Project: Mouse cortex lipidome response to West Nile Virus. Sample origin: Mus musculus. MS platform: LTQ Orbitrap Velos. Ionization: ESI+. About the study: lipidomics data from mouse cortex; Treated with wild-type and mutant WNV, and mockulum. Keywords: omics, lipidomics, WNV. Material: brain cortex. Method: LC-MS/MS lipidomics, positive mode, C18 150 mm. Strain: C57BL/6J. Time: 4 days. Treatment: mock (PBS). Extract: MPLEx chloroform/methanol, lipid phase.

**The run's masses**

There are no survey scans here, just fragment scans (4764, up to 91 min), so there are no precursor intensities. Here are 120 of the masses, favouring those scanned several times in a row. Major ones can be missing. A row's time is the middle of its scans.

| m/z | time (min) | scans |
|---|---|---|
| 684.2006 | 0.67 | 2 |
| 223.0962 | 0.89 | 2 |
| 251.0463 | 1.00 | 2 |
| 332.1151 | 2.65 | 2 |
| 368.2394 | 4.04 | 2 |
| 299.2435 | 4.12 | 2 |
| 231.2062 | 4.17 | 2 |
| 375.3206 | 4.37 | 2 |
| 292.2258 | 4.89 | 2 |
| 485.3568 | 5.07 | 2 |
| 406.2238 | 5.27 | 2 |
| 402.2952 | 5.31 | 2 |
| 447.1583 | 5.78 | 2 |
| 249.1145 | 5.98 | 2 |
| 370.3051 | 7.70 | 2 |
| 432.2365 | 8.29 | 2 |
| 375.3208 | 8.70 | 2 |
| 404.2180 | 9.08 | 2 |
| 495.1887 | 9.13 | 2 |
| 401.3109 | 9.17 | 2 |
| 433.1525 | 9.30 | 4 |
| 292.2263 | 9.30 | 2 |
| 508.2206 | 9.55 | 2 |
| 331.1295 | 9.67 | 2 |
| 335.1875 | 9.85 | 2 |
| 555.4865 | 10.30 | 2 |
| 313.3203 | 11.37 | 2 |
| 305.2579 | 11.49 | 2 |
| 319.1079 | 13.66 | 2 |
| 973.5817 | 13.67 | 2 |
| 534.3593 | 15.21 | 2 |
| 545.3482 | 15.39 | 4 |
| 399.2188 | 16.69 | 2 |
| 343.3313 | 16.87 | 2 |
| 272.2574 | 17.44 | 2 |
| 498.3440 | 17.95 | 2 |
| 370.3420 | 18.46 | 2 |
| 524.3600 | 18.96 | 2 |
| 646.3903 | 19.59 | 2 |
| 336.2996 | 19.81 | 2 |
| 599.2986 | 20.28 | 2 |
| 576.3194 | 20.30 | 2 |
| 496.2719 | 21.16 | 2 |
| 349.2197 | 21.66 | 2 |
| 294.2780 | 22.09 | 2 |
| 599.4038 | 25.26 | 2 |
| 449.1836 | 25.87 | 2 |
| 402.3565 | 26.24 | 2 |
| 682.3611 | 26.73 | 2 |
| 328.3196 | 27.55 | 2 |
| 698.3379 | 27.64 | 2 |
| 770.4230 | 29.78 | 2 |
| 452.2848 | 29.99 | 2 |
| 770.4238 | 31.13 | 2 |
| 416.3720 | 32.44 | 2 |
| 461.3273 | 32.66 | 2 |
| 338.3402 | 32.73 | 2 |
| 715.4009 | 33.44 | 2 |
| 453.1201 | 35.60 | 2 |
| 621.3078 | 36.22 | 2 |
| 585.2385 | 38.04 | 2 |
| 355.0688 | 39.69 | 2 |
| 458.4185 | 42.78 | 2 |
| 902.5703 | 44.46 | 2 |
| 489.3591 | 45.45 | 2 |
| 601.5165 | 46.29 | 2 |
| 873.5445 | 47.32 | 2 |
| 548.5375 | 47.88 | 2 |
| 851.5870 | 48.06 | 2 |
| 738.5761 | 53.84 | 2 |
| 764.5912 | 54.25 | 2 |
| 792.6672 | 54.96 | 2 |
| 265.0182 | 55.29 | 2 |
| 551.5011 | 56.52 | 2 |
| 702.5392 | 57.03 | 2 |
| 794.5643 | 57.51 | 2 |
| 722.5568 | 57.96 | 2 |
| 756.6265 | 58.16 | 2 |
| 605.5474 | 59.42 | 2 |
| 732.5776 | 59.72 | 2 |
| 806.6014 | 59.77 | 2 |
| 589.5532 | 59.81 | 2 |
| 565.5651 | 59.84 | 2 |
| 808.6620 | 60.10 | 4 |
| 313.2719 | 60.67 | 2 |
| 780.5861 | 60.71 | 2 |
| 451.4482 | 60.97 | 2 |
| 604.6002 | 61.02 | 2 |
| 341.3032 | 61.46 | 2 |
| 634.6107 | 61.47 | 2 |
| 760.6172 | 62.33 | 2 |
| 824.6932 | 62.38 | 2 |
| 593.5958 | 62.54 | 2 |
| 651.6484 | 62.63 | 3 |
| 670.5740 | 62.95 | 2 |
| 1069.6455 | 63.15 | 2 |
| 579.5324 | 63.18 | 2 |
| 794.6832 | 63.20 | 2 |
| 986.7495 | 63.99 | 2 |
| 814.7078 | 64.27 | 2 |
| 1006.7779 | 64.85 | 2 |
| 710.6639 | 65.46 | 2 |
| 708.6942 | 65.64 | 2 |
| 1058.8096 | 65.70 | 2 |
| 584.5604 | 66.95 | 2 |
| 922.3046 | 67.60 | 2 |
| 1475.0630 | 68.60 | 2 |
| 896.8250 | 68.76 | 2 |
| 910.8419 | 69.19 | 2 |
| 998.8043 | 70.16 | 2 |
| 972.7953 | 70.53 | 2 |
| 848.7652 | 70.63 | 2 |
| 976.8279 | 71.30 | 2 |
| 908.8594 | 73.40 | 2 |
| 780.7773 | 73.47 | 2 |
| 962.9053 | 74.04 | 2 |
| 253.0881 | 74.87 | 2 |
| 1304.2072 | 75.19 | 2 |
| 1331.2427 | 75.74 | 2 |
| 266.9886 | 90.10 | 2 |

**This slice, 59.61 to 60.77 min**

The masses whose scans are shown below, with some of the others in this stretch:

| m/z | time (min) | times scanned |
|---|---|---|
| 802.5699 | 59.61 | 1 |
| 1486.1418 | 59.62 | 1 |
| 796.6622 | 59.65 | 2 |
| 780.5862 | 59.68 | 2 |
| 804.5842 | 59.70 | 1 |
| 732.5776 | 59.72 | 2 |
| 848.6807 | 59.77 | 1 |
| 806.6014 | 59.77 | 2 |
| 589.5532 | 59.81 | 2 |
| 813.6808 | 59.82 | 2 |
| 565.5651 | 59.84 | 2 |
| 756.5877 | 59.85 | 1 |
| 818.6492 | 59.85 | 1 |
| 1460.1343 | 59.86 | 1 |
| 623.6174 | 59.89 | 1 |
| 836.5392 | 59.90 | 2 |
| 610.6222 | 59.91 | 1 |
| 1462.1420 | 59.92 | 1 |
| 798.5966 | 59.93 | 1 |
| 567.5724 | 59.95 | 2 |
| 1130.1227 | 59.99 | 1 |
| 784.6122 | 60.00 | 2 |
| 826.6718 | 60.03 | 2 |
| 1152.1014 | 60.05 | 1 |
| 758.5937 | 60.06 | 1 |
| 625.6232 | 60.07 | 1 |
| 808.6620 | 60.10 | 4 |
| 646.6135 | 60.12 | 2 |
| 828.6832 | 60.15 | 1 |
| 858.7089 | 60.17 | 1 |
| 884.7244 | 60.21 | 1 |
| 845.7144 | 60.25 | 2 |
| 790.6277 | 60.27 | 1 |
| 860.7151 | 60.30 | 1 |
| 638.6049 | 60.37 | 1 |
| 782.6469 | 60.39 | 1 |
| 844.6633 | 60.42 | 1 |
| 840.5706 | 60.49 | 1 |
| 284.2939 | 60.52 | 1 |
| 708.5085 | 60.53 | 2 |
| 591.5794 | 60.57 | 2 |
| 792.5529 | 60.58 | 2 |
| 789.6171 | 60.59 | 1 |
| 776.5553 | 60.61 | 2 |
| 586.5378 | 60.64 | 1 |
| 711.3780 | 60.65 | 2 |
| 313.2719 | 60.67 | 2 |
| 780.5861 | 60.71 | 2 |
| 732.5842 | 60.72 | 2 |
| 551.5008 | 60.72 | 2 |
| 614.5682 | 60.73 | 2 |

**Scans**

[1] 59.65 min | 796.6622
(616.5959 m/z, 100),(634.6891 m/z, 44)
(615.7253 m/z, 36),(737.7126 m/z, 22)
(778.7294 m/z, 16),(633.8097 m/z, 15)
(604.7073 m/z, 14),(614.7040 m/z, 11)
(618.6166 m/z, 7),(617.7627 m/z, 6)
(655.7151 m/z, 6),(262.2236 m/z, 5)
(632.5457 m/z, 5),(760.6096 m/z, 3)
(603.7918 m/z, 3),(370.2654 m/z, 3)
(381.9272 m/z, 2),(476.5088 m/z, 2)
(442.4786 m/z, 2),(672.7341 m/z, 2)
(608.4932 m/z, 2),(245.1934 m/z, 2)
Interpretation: Ion formula probably C47H90NO8+.

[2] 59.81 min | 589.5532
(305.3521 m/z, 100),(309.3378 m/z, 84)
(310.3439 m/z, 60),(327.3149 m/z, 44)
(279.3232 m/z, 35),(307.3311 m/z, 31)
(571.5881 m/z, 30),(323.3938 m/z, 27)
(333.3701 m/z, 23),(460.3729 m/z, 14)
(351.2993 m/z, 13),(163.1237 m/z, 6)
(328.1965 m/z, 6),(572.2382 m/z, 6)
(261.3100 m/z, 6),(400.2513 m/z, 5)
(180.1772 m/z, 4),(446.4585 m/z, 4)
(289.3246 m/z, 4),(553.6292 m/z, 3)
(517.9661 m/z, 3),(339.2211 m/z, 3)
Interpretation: The ion is C39H73O3+. A better scan would help confirm this. Much of the strong signal is not assigned to this ion.

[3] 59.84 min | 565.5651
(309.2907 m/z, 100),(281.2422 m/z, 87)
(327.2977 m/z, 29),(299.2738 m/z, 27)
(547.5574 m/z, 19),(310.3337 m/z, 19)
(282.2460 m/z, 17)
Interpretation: Tentatively N-[2-(hexadecanoylamino)ethyl]octadecanamide, CCCCCCCCCCCCCCCCCC(=O)NCCNC(=O)CCCCCCCCCCCCCCC or a related isomer (C36H72N2O2, [M+H]+). A better scan would help confirm this. (p = 0.69).
Peak formulas, by exact mass:
- 547.5574 C36H71N2O+ loss of H2O
- 309.2907 C19H37N2O+
- 299.2738 C22H35+

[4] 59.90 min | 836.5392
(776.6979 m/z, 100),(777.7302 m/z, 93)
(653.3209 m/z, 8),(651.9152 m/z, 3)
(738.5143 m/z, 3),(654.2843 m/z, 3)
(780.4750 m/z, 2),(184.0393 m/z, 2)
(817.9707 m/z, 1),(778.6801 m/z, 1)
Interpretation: The ion is C46H79NO10P+. A better scan would help confirm this. Much of the strong signal is not assigned to this ion.

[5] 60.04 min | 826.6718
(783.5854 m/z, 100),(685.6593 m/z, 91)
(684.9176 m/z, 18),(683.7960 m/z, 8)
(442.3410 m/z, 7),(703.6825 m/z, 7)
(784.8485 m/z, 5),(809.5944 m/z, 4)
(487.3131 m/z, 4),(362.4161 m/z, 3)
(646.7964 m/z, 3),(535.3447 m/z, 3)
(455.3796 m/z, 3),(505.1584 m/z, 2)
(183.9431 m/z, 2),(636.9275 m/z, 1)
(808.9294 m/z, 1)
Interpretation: Ion formula probably C48H92NO9+. Another ion of the same compound would help confirm this.

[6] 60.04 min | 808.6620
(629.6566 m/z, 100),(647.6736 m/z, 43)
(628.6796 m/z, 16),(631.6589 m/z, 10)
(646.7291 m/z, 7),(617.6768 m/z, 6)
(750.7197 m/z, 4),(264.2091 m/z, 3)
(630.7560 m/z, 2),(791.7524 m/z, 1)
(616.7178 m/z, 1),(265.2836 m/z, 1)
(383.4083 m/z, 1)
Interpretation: The ion is C48H90NO8+. (p = 0.96). Class: Sphingolipids. A better scan would help confirm this.
Peak formulas, by exact mass:
- 629.6566 C44H85O+

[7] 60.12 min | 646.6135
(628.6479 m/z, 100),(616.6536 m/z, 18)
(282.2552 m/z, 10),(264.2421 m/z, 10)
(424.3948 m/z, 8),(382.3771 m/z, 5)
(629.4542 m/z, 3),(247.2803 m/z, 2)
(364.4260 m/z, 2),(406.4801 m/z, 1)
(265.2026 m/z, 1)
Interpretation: The ion is C42H80NO3+. A better scan would help confirm this. Much of the strong signal is not assigned to this ion.

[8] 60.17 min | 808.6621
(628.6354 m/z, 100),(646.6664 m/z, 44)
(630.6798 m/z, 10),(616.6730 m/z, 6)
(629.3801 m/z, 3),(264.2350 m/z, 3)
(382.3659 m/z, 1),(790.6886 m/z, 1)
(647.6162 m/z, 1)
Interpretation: C48H90NO8+; most likely C48H89NO8 as [M+H]+. No structure assigned. (p = 0.92). Class: Sphingolipids. A better scan would help confirm this.
Peak formulas, by exact mass:
- 628.6354 C43H82NO+
- 616.6730 C43H86N+

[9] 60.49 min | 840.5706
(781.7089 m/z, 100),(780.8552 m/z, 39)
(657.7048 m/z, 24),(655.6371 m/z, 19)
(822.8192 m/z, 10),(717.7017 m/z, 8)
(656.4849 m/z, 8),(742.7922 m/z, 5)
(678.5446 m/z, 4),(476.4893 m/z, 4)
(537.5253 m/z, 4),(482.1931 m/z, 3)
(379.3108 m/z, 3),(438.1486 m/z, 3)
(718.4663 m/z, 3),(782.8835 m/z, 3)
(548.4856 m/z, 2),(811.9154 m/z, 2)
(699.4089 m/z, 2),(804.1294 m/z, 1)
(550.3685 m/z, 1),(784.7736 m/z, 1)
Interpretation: Ion formula probably C46H83NO10P+. A better scan would help confirm this.

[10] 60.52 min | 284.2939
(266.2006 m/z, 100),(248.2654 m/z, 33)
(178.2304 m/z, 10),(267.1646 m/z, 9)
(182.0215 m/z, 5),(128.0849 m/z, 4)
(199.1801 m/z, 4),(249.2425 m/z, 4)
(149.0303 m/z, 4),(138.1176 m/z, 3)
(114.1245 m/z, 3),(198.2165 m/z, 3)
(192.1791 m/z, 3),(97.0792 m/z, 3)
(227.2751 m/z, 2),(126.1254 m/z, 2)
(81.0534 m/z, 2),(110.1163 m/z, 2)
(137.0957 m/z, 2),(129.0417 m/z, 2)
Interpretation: Ion formula probably C18H38NO+.

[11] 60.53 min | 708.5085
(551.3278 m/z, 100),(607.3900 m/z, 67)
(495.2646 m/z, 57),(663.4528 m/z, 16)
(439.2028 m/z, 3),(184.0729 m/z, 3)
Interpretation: Mass differences fit C2H7N to 663.4528. Ranked ion formulas (unconfirmed): C44H71NO4P+, score 0.12. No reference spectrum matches.

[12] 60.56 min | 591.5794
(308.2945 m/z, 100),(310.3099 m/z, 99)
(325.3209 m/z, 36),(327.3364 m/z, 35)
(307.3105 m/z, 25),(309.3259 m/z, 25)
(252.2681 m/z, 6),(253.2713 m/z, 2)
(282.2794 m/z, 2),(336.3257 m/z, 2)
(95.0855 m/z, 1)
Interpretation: Tentatively N-[2-[[(Z)-octadec-9-enoyl]amino]ethyl]octadecanamide, CCCCCCCCC=CCCCCCCCC(=O)NCCNC(=O)CCCCCCCCCCCCCCCCC or a related isomer (C38H74N2O2, [M+H]+). (p = 0.64). Class: Fatty Acyls.
Peak formulas, by exact mass:
- 327.3364 C20H43N2O+
- 325.3209 C20H41N2O+
- 310.3099 C20H40NO+
- 309.3259 C20H41N2+
- 308.2945 C20H38NO+
- 307.3105 C20H39N2+
- 252.2681 C17H34N+

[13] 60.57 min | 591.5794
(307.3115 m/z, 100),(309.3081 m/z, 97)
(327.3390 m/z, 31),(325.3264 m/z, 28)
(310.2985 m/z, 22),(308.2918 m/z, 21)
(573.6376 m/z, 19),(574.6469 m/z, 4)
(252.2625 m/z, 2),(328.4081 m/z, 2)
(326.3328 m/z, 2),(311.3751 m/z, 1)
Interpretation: The ion is C38H75N2O2+. A better scan would help confirm this.

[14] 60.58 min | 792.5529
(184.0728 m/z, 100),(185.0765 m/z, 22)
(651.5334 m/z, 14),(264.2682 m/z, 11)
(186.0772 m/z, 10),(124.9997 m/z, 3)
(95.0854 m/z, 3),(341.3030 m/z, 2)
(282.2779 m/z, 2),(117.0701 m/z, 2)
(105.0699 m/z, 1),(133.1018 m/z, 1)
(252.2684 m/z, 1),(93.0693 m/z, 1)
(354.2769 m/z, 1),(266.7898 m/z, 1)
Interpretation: Ion formula probably C45H79NO8P+. (p = 0.84). Class: Glycerophospholipids. A better scan would help confirm this.
Peak formulas, by exact mass:
- 651.5334 C43H71O4+
- 264.2682 C18H34N+
- 184.0728 C5H15NO4P+

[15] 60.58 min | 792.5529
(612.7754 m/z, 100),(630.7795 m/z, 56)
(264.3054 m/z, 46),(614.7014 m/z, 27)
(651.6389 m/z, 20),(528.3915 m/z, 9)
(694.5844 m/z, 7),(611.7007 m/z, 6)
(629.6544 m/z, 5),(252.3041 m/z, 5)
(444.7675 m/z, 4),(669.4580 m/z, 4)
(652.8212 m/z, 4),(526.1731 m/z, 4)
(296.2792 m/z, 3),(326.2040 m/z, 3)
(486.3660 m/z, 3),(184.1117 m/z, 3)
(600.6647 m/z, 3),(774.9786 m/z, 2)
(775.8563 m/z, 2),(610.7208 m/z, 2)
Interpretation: The ion is C45H79NO8P+. A better scan would help confirm this. Much of the strong signal is not assigned to this ion.

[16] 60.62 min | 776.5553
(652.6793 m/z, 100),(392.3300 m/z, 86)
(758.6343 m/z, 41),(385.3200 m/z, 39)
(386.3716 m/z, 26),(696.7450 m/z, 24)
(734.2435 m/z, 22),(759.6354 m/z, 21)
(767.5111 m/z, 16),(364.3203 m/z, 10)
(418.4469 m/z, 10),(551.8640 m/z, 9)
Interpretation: Ion formula probably C45H79NO7P+. A better scan would help confirm this.

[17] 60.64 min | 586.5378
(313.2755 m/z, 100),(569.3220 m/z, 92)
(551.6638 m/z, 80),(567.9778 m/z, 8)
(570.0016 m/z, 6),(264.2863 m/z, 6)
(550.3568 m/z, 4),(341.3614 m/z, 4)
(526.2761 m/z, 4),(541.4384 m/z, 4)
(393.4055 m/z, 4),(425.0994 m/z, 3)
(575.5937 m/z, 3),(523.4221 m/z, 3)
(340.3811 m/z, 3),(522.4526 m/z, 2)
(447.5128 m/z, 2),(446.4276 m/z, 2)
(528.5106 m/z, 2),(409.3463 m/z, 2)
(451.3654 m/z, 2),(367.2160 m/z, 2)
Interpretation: Ion formula probably C35H72NO5+. Much of the strong signal is not assigned to this ion.

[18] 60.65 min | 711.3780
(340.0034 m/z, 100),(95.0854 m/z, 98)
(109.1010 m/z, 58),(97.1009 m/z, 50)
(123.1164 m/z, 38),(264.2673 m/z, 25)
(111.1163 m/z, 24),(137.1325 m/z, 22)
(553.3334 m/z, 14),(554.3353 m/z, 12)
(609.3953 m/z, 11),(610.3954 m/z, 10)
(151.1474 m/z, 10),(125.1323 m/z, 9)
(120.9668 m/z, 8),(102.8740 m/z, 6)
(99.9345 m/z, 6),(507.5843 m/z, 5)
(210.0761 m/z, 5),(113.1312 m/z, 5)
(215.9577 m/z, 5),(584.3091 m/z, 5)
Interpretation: Small ions: 151.1474 C11H19+, 137.1325 C10H17+, 125.1323 C9H17+, 123.1164 C9H15+, 111.1163 C8H15+, 109.1010 C8H13+, 97.1009 C7H13+, 95.0854 C7H11+. Formula: undetermined. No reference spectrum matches.

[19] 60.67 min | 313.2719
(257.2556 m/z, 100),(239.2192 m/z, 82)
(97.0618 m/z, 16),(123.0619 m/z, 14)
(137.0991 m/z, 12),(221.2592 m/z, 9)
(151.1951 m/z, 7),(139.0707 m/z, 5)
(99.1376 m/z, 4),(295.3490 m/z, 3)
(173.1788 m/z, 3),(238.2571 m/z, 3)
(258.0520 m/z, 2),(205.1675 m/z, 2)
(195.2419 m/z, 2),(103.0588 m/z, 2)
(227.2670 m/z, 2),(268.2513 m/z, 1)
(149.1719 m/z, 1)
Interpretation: The ion is C19H37O3+. A better scan would help confirm this. Much of the strong signal is not assigned to this ion.

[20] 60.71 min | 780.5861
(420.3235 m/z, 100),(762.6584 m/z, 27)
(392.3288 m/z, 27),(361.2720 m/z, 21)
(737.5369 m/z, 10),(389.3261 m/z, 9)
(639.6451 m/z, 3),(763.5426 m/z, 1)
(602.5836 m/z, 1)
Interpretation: Ion formula probably C45H83NO7P+. (p = 0.89). Class: Glycerophospholipids.
Peak formulas, by exact mass:
- 737.5369 C42H76NO7P+•
- 361.2720 C23H37O3+

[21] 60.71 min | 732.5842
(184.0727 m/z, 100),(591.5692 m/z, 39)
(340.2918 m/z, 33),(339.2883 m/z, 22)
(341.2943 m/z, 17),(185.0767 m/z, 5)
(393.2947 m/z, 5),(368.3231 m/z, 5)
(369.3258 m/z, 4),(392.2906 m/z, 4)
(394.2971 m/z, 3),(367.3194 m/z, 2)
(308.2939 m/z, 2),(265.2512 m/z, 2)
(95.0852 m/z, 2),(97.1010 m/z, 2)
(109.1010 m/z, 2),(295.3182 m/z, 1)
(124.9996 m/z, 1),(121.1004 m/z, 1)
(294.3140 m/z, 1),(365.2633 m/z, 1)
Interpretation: Ion formula probably C41H83NO7P+. (p = 0.81). Class: Glycerophospholipids.
Peak formulas, by exact mass:
- 591.5692 C39H75O3+
- 339.2883 C21H39O3+
- 184.0727 C5H15NO4P+

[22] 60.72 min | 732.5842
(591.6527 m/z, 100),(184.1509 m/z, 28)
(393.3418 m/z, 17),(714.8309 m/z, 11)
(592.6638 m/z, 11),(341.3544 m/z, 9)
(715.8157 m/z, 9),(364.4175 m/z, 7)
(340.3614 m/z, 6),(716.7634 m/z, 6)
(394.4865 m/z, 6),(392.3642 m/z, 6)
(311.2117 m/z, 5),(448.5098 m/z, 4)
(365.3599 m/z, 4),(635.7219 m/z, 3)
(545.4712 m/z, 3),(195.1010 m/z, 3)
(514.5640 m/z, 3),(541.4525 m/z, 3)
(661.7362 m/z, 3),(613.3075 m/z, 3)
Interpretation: Ion formula probably C41H83NO7P+. A better scan would help confirm this. Much of the strong signal is not assigned to this ion.

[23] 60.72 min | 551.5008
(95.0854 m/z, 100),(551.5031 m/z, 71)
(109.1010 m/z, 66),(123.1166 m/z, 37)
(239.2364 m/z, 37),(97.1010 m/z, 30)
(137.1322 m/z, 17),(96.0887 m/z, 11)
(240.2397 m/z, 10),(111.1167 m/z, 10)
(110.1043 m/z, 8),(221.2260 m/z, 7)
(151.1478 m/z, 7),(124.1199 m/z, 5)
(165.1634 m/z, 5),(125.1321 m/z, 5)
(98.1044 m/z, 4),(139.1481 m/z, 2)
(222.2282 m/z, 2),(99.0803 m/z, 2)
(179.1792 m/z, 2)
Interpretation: The ion is C35H67O4+. (p = 1.00). Class: Glycerolipids.
Peak formulas, by exact mass:
- 551.5031 C35H67O4+ (precursor)
- 239.2364 C16H31O+
- 221.2260 C16H29+
- 165.1634 C12H21+
- 151.1478 C11H19+
- 137.1322 C10H17+
- 125.1321 C9H17+
- 123.1166 C9H15+
- 111.1167 C8H15+
- 109.1010 C8H13+
- 97.1010 C7H13+
- 95.0854 C7H11+

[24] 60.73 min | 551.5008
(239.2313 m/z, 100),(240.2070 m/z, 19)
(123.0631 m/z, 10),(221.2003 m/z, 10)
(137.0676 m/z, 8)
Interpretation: Ion formula probably C35H67O4+.

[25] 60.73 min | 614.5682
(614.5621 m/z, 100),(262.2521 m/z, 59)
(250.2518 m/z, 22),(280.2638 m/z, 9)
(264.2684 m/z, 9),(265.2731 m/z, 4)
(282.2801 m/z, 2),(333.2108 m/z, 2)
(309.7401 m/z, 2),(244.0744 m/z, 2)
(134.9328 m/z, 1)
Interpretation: Ranked ion formulas (unconfirmed): C37H76NO5+, score 0.90. Assuming C37H76NO5+: assigned ions: 280.2638 C18H34NO+, 264.2684 C18H34N+, 262.2521 C18H32N+, 250.2518 C17H32N+. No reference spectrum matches.

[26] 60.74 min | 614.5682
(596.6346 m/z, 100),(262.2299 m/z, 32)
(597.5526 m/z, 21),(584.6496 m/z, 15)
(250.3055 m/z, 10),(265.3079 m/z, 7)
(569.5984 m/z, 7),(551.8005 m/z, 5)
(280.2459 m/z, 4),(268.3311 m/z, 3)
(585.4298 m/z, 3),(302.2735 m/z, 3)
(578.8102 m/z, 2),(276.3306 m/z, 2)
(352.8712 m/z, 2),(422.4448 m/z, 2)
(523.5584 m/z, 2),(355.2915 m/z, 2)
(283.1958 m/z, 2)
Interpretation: Ion formula probably C37H76NO5+. A better scan would help confirm this.

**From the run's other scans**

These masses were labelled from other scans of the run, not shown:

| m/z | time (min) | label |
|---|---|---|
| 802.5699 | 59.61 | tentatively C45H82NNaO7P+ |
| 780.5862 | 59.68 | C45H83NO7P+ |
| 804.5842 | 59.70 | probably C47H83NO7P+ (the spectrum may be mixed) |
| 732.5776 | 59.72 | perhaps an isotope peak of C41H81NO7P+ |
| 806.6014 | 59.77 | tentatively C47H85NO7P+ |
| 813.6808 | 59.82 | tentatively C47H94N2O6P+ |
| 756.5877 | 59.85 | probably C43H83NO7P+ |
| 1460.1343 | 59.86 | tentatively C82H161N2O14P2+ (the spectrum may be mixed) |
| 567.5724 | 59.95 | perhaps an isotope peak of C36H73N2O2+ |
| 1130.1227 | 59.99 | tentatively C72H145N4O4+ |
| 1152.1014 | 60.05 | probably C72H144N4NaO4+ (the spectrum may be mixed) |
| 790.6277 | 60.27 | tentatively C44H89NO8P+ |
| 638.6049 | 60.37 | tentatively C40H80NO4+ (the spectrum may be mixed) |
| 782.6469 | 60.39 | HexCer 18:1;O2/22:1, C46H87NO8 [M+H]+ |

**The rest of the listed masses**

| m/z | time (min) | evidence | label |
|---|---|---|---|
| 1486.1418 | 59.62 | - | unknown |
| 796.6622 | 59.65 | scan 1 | tentatively C47H90NO8+ |
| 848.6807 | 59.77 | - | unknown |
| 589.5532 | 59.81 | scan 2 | probably C39H73O3+ (the spectrum may be mixed) |
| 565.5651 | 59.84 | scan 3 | tentatively N-[2-(hexadecanoylamino)ethyl]octadecanamide or an isomer, C36H72N2O2 [M+H]+, usually a lab contaminant |
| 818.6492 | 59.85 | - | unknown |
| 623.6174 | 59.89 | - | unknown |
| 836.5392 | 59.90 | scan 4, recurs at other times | probably C46H79NO10P+ (the spectrum may be mixed) (perhaps background, or a peak's tail) |
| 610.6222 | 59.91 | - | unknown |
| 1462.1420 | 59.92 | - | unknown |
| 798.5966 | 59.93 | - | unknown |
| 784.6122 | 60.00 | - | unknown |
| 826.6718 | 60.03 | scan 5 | tentatively C48H92NO9+ |
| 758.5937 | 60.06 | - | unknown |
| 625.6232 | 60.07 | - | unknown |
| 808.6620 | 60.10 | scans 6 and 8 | probably C48H89NO8 [M+H]+ |
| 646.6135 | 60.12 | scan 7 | probably C42H80NO3+ (the spectrum may be mixed) |
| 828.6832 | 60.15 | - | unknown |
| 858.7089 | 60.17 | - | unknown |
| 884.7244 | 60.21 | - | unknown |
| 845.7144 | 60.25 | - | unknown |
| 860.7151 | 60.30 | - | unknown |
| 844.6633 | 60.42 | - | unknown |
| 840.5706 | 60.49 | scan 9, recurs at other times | tentatively C46H83NO10P+ (perhaps background, or a peak's tail) |
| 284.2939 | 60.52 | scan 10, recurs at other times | tentatively C18H38NO+ (perhaps background, or a peak's tail) |
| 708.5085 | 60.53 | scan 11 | unknown |
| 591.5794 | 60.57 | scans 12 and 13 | tentatively N-[2-[[(Z)-octadec-9-enoyl]amino]ethyl]octadecanamide or an isomer, C38H74N2O2 [M+H]+, usually a lab contaminant |
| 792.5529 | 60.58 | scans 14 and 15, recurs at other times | tentatively C45H79NO8P+ (perhaps background, or a peak's tail) |
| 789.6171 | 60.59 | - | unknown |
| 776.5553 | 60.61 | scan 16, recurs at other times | tentatively C45H79NO7P+ (perhaps background, or a peak's tail) |
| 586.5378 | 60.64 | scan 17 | tentatively C35H72NO5+ (the spectrum may be mixed) |
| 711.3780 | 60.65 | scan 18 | unknown |
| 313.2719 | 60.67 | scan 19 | probably C19H37O3+ (the spectrum may be mixed) |
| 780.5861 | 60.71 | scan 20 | tentatively C45H83NO7P+ |
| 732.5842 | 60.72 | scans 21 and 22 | tentatively C41H83NO7P+ |
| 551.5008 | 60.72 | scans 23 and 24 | C35H67O4+ |
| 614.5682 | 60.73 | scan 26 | tentatively C37H76NO5+ |